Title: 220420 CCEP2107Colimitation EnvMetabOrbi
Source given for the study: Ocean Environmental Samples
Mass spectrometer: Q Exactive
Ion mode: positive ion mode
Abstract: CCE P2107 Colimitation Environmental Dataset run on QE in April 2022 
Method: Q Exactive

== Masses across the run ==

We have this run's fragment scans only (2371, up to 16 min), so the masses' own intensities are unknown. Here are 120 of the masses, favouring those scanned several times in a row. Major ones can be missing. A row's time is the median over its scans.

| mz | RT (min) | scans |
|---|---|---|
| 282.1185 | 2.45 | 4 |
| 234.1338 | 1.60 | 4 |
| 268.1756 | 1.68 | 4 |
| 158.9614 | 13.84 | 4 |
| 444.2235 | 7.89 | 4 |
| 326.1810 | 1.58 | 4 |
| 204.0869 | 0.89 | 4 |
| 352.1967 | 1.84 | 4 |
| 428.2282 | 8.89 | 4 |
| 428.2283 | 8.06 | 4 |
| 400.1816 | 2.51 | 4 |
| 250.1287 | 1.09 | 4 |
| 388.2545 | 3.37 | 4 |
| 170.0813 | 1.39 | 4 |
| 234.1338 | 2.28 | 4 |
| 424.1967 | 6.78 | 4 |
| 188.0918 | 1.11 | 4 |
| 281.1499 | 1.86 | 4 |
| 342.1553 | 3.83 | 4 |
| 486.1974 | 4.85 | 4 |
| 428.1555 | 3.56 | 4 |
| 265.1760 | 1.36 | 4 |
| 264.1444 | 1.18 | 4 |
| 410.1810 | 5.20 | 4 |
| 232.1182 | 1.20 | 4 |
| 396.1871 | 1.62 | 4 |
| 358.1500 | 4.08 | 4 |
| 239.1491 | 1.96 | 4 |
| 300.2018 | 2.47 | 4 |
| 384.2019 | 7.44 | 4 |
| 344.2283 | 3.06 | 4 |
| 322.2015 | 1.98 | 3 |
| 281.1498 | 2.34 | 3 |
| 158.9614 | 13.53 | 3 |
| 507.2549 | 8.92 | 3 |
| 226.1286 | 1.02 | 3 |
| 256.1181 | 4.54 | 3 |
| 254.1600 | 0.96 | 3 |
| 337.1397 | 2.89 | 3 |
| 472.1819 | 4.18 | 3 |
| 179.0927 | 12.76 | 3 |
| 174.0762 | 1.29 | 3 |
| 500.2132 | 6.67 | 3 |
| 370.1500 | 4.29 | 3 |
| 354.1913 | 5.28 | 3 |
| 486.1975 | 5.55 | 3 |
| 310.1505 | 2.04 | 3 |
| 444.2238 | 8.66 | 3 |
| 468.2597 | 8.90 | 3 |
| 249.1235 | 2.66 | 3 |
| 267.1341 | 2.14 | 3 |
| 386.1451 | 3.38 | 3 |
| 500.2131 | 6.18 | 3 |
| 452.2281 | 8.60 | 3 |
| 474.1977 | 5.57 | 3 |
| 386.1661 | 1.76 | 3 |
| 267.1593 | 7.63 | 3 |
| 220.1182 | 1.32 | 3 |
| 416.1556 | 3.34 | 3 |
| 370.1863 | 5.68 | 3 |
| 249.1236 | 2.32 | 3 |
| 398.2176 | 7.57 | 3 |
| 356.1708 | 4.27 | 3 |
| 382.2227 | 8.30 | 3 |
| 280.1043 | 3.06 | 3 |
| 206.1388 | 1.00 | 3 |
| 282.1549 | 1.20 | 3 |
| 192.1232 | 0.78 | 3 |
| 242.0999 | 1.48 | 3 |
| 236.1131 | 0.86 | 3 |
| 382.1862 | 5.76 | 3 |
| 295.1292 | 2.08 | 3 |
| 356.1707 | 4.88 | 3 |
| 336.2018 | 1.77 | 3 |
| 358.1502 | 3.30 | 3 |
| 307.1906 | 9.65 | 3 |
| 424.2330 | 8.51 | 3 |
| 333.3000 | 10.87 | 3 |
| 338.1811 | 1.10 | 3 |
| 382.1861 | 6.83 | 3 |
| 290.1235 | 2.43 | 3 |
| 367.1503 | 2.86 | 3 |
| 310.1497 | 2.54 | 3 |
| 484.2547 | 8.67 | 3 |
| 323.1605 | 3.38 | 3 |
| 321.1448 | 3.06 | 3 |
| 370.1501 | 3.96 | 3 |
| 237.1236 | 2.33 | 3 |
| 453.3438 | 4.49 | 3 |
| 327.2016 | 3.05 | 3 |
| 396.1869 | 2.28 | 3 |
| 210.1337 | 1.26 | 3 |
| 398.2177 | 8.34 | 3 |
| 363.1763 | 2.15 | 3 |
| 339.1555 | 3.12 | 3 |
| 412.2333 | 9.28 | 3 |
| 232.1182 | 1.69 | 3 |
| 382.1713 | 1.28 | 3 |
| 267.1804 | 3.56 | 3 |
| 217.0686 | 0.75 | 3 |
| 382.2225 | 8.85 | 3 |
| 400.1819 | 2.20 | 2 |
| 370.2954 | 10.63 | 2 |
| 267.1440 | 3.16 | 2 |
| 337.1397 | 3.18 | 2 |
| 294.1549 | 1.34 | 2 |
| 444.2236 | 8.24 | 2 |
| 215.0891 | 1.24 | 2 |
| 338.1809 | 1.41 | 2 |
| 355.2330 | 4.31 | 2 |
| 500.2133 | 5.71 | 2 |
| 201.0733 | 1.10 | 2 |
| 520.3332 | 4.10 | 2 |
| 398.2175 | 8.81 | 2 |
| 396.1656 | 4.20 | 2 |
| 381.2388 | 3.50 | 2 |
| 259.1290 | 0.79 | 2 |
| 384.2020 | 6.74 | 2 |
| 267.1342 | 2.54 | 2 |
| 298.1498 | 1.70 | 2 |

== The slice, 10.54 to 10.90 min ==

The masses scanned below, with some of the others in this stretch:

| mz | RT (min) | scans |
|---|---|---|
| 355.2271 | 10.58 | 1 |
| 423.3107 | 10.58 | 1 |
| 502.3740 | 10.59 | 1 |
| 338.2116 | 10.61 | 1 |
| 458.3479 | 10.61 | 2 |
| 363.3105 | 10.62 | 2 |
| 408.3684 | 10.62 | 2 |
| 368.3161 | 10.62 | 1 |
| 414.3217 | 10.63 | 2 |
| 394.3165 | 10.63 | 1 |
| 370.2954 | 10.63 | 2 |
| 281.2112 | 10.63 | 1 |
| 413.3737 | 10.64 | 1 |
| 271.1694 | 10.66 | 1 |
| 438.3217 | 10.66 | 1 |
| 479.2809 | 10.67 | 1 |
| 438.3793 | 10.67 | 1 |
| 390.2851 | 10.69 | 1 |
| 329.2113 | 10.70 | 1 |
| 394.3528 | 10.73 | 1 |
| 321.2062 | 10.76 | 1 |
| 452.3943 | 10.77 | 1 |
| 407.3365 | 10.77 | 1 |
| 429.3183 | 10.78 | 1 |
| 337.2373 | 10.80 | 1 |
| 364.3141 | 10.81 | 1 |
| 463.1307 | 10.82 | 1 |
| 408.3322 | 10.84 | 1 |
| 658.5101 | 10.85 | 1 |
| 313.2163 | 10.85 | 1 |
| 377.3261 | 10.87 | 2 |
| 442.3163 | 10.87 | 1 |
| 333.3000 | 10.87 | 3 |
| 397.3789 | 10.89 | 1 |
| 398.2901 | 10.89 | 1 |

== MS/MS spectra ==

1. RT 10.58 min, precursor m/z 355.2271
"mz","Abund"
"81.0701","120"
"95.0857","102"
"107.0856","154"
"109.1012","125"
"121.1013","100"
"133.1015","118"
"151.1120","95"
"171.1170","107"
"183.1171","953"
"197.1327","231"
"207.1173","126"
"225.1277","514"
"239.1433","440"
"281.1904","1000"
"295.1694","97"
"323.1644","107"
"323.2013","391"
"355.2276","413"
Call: Composition C23H31O3+; not identified further.
Fragment ions:
81.0701: C6H9+
95.0857: C7H11+
107.0856: C8H11+
109.1012: C8H13+
121.1013: C9H13+
133.1015: C10H13+
151.1120: C10H15O+
171.1170: C13H15+ (loss of C10H16O3)
183.1171: C14H15+ (loss of C9H16O3)
197.1327: C15H17+ (loss of C8H14O3)
207.1173: C16H15+ (loss of C7H16O3)
225.1277: C16H17O+ (loss of C7H14O2)
239.1433: C17H19O+ (loss of C6H12O2)
281.1904: C20H25O+ (loss of C3H6O2)
295.1694: C20H23O2+ (loss of C3H8O)
323.2013: C22H27O2+ (loss of CH4O)
355.2276: C23H31O3+ precursor

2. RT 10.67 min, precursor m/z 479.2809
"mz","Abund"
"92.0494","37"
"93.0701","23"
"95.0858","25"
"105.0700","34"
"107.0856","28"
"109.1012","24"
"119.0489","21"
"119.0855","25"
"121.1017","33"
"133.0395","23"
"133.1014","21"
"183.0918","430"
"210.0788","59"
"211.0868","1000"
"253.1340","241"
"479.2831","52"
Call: Formula candidates: C31H35N4O+, score 0.25.

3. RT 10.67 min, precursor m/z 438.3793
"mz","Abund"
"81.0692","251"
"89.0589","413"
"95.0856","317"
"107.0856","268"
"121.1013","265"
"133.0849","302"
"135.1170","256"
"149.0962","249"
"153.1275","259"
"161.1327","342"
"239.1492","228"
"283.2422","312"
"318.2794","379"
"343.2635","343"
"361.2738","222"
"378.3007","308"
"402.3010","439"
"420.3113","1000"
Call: Likely formula C23H48O6 ([M+NH4]+, ion C23H52NO6+). Likely class: Organooxygen compounds. A better scan would help confirm this.
Fragment ions:
81.0692: C6H9+
95.0856: C7H11+
107.0856: C8H11+
121.1013: C9H13+
135.1170: C10H15+
149.0962: C10H13O+
153.1275: C10H17O+
161.1327: C12H17+
239.1492: C10H23O6+ (loss of C13H29N)

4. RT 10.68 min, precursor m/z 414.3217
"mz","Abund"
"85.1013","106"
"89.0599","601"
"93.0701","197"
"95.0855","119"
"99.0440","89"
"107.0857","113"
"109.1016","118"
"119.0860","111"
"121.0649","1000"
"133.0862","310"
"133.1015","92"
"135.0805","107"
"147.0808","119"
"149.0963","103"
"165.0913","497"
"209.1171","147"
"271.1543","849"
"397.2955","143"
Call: Likely formula C23H40O5 ([M+NH4]+, ion C23H44NO5+).
Fragment ions:
85.1013: C6H13+
93.0701: C7H9+
95.0855: C7H11+
99.0440: C5H7O2+
107.0857: C8H11+
109.1016: C8H13+
119.0860: C9H11+
121.0649: C8H9O+
133.1015: C10H13+
135.0805: C9H11O+
147.0808: C10H11O+
149.0963: C10H13O+
165.0913: C10H13O2+
209.1171: C12H17O3+
271.1543: C14H23O5+ (loss of C9H21N)
397.2955: C23H41O5+ (loss of NH3)

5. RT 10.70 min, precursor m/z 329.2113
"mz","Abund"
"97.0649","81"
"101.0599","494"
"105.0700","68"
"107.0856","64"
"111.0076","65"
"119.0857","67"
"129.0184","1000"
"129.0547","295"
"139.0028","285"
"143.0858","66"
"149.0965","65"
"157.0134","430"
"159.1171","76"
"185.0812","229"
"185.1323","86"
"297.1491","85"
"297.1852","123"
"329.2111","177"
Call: Composition C21H29O3+; not identified further. Some main peaks are unassigned, so the spectrum may be mixed.

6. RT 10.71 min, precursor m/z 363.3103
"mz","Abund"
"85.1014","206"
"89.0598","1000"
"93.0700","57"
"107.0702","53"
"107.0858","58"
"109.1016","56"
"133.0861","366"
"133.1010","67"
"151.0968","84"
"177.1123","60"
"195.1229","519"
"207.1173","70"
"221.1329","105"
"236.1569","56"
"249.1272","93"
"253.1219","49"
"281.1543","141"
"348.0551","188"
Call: Likely 3,6,9,12-Tetraoxatetracosan-1-ol, CCCCCCCCCCCCOCCOCCOCCOCCO or a close isomer (C20H42O5, [M+H]+).
Possible structures for C20H42O5 [M+H]+ (probability):
3,6,9,12-Tetraoxatetracosan-1-ol, CCCCCCCCCCCCOCCOCCOCCOCCO 0.22
something else 0.78
Fragment ions:
85.1014: C6H13+
93.0700: C7H9+
107.0702: C4H11O3+
107.0858: C8H11+
109.1016: C8H13+
133.1010: C10H13+
151.0968: C6H15O4+
195.1229: C8H19O5+ (loss of C12H24)

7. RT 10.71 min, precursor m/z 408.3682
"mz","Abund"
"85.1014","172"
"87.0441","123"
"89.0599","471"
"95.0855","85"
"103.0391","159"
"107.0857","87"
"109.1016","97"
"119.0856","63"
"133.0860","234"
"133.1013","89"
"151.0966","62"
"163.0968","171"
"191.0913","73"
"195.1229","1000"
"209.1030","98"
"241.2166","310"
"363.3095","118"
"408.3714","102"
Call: Likely formula C22H46O5 ([M+NH4]+, ion C22H50NO5+). A better scan would help confirm this.
Possible structures for C22H46O5 [M+NH4]+ (probability):
2-[2-[2-(2-tetradecoxyethoxy)ethoxy]ethoxy]ethanol, CCCCCCCCCCCCCCOCCOCCOCCOCCO 0.24
something else 0.76
Fragment ions:
85.1014: C6H13+
87.0441: C4H7O2+
95.0855: C7H11+
103.0391: C4H7O3+
107.0857: C8H11+
109.1016: C8H13+
119.0856: C9H11+
133.1013: C10H13+
151.0966: C6H15O4+
163.0968: C7H15O4+
195.1229: C8H19O5+
408.3714: C22H50NO5+ precursor

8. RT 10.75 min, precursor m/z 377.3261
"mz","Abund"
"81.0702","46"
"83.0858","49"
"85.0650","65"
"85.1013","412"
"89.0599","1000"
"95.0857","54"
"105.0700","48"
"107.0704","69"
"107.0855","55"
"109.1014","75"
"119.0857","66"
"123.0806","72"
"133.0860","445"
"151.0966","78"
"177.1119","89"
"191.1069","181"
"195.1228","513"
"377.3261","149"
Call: [M+H]+ of C21H44O5; a weak lead is 2-[2-[2-(2-tridecoxyethoxy)ethoxy]ethoxy]ethanol, CCCCCCCCCCCCCOCCOCCOCCOCCO or something close to it.
Fragment ions:
81.0702: C6H9+
83.0858: C6H11+
85.0650: C5H9O+
85.1013: C6H13+
95.0857: C7H11+
105.0700: C8H9+
107.0704: C4H11O3+
107.0855: C8H11+
109.1014: C8H13+
119.0857: C9H11+
123.0806: C8H11O+
151.0966: C6H15O4+
195.1228: C8H19O5+ (loss of C13H26)
377.3261: C21H45O5+ precursor

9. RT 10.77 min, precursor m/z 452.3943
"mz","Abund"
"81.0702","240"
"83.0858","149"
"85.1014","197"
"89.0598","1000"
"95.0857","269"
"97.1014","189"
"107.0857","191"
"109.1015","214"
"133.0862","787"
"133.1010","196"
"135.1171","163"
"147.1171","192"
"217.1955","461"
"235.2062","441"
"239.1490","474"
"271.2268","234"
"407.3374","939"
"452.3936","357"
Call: [M+NH4]+ of C24H50O6; a weak lead is CCCCCCCCCCCCCCOCCOCCOCCOCCOCCO or something close to it.
Possible structures for C24H50O6 [M+NH4]+ (probability):
CCCCCCCCCCCCCCOCCOCCOCCOCCOCCO 0.26
something else 0.74
Fragment ions:
81.0702: C6H9+
83.0858: C6H11+
85.1014: C6H13+
95.0857: C7H11+
97.1014: C7H13+
107.0857: C8H11+
109.1015: C8H13+
133.1010: C10H13+
135.1171: C10H15+
147.1171: C11H15+
217.1955: C16H25+
235.2062: C16H27O+
239.1490: C10H23O6+
407.3374: C22H47O6+ (loss of C2H7N)
452.3936: C24H54NO6+ precursor

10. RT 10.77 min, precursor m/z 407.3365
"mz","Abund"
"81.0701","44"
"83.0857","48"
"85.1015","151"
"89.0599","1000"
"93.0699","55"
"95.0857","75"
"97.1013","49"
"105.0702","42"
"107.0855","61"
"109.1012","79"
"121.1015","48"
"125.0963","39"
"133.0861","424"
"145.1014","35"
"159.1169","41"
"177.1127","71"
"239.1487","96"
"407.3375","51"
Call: Likely Laureth-5, CCCCCCCCCCCCOCCOCCOCCOCCOCCO or a close isomer (C22H46O6, [M+H]+).
Fragment ions:
81.0701: C6H9+
83.0857: C6H11+
85.1015: C6H13+
93.0699: C7H9+
95.0857: C7H11+
97.1013: C7H13+
105.0702: C8H9+
107.0855: C8H11+
109.1012: C8H13+
121.1015: C9H13+
159.1169: C12H15+
239.1487: C10H23O6+ (loss of C12H24)
407.3375: C22H47O6+ precursor

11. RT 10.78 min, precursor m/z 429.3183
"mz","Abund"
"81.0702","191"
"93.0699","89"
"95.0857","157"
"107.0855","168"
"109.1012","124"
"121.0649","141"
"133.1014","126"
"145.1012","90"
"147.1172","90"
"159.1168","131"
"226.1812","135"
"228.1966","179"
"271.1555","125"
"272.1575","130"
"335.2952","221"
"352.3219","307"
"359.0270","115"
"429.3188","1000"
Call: Comes out with scan 10, and together they fit one molecule, C22H46O6, as [M+H]+ there and [M+Na]+ here. So this ion is probably C22H46NaO6+.
Fragment ions:
81.0702: C6H9+
93.0699: C7H9+
95.0857: C7H11+
107.0855: C8H11+
109.1012: C8H13+
121.0649: C8H9O+
133.1014: C10H13+
145.1012: C11H13+
147.1172: C11H15+
159.1168: C12H15+
335.2952: C22H39O2+
429.3188: C22H46NaO6+ precursor

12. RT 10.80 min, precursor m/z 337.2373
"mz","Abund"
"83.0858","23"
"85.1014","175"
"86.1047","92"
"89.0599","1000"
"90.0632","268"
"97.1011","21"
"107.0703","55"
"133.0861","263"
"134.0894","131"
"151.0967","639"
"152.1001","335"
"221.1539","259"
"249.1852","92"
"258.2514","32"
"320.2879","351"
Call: Likely formula C20H32O4 ([M+H]+, ion C20H33O4+).
Fragment ions:
85.1014: C6H13+
107.0703: C4H11O3+
151.0967: C6H15O4+ (loss of C14H18)
221.1539: C14H21O2+ (loss of C6H12O2)
249.1852: C16H25O2+ (loss of C4H8O2)

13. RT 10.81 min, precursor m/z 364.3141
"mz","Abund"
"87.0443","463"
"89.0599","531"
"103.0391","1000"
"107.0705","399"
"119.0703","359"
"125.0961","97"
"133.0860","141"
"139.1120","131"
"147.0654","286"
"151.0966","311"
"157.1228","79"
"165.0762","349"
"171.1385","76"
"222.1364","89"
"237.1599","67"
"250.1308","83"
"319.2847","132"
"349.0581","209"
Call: Likely formula C20H42O5 ([M+H]+, ion C20H43O5+). What was isolated is the M+1 isotope of that ion.

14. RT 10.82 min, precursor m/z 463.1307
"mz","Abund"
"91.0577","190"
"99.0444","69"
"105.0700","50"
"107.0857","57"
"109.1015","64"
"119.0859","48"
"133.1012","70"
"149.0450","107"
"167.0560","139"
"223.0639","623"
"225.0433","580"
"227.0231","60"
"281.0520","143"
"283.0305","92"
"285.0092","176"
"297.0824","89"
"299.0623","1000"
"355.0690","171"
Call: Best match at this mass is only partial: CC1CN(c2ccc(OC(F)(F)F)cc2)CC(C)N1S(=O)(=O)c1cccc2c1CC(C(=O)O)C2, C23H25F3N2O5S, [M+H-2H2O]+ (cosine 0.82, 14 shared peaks). Low-mass fragments fit 149.0450 C5H9O5+, 133.1012 C10H13+, 109.1015 C8H13+, 107.0857 C8H11+, 99.0444 C5H7O2+.

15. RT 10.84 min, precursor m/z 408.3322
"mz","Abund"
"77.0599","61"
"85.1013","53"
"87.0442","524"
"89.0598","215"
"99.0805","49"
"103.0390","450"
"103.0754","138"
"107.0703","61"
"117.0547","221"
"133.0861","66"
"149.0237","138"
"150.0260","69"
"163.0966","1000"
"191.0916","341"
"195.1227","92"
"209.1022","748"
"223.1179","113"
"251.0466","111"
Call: Likely formula C21H42O6 ([M+NH4]+, ion C21H46NO6+). A better scan would help confirm this.
Possible structures for C21H42O6 [M+NH4]+ (probability):
tridecyl 2-[2-[2-(2-hydroxyethoxy)ethoxy]ethoxy]acetate, CCCCCCCCCCCCCOC(=O)COCCOCCOCCO 0.07
2-[2-[2-(2-tridecoxyethoxy)ethoxy]ethoxy]acetic acid, CCCCCCCCCCCCCOCCOCCOCCOCC(=O)O 0.07
something else 0.86
Fragment ions:
77.0599: C3H9O2+
85.1013: C6H13+
87.0442: C4H7O2+
99.0805: C6H11O+
103.0390: C4H7O3+
103.0754: C5H11O2+
107.0703: C4H11O3+
117.0547: C5H9O3+
163.0966: C7H15O4+
191.0916: C8H15O5+
195.1227: C8H19O5+
209.1022: C8H17O6+ (loss of C13H29N)
223.1179: C9H19O6+ (loss of C12H27N)

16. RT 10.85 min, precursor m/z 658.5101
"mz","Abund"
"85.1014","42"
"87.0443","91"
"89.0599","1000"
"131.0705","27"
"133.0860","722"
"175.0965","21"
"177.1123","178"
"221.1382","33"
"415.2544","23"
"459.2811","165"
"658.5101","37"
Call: Likely formula C33H68O11 ([M+NH4]+, ion C33H72NO11+).
Possible structures for C33H68O11 [M+NH4]+ (probability):
C13-Alcohol-10-ethoxylate, CCCCCCCCCCCCCOCCOCCOCCOCCOCCOCCOCCOCCOCCOCCO 0.23
CCCCCCCCCCCC(C)OCCOCCOCCOCCOCCOCCOCCOCCOCCOCCO 0.20
CC(C)CCCCCCCCCCOCCOCCOCCOCCOCCOCCOCCOCCOCCOCCO 0.05
something else 0.52
Fragment ions:
85.1014: C6H13+
87.0443: C4H7O2+
89.0599: C4H9O2+
133.0860: C6H13O3+
177.1123: C8H17O4+
459.2811: C20H43O11+ (loss of C13H29N)
658.5101: C33H72NO11+ precursor

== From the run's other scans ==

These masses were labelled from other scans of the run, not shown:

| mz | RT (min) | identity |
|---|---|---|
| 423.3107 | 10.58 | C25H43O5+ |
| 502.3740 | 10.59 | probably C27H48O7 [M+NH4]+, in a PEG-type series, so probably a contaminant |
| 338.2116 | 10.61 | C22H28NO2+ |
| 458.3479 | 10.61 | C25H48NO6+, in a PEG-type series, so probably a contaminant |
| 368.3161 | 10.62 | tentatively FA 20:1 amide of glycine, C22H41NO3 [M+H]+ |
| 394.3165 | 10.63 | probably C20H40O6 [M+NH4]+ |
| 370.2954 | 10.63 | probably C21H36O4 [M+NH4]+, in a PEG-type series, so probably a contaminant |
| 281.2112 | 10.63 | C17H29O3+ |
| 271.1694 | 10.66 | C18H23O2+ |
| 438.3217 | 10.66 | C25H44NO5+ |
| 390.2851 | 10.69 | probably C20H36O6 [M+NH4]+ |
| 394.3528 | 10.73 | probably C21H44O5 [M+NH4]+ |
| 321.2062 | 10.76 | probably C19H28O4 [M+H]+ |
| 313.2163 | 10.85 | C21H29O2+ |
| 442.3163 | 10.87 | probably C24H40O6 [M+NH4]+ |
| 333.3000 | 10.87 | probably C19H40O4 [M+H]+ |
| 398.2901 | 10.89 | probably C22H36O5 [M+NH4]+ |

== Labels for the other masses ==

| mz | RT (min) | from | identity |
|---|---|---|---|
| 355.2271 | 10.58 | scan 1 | C23H31O3+ |
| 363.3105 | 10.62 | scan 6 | likely 3,6,9,12-Tetraoxatetracosan-1-ol or an isomer, C20H42O5 [M+H]+, usually a lab contaminant |
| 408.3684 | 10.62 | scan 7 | probably C22H46O5 [M+NH4]+ |
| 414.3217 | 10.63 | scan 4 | probably C23H40O5 [M+NH4]+, in a PEG-type series, so probably a contaminant |
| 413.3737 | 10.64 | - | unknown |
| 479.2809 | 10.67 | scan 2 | unknown |
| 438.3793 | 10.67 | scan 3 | probably C23H48O6 [M+NH4]+ |
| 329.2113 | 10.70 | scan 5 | probably C21H29O3+ (the spectrum may be mixed) |
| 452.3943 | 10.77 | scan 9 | tentatively CCCCCCCCCCCCCCOCCOCCOCCOCCOCCO or an isomer, C24H50O6 [M+NH4]+, usually a lab contaminant |
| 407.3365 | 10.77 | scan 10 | likely Laureth-5 or an isomer, C22H46O6 [M+H]+, usually a lab contaminant |
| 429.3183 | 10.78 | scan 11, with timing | probably [M+Na]+ of the molecule that gives 407.3365 (likely Laureth-5 or an isomer), usually a lab contaminant |
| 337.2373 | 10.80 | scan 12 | probably C20H32O4 [M+H]+ |
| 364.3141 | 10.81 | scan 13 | perhaps an isotope peak of C20H43O5+ |
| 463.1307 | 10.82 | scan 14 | unknown |
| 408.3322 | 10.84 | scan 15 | probably C21H42O6 [M+NH4]+ |
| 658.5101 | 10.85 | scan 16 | probably C33H68O11 [M+NH4]+ |
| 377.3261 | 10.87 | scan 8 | tentatively 2-[2-[2-(2-tridecoxyethoxy)ethoxy]ethoxy]ethanol or an isomer, C21H44O5 [M+H]+, usually a lab contaminant |
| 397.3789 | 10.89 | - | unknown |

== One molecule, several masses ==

- At 10.77 min, 2 masses probably come from one molecule, likely Laureth-5 or an isomer (C22H46O6), usually a lab contaminant: 407.3365 [M+H]+ and 429.3183 [M+Na]+.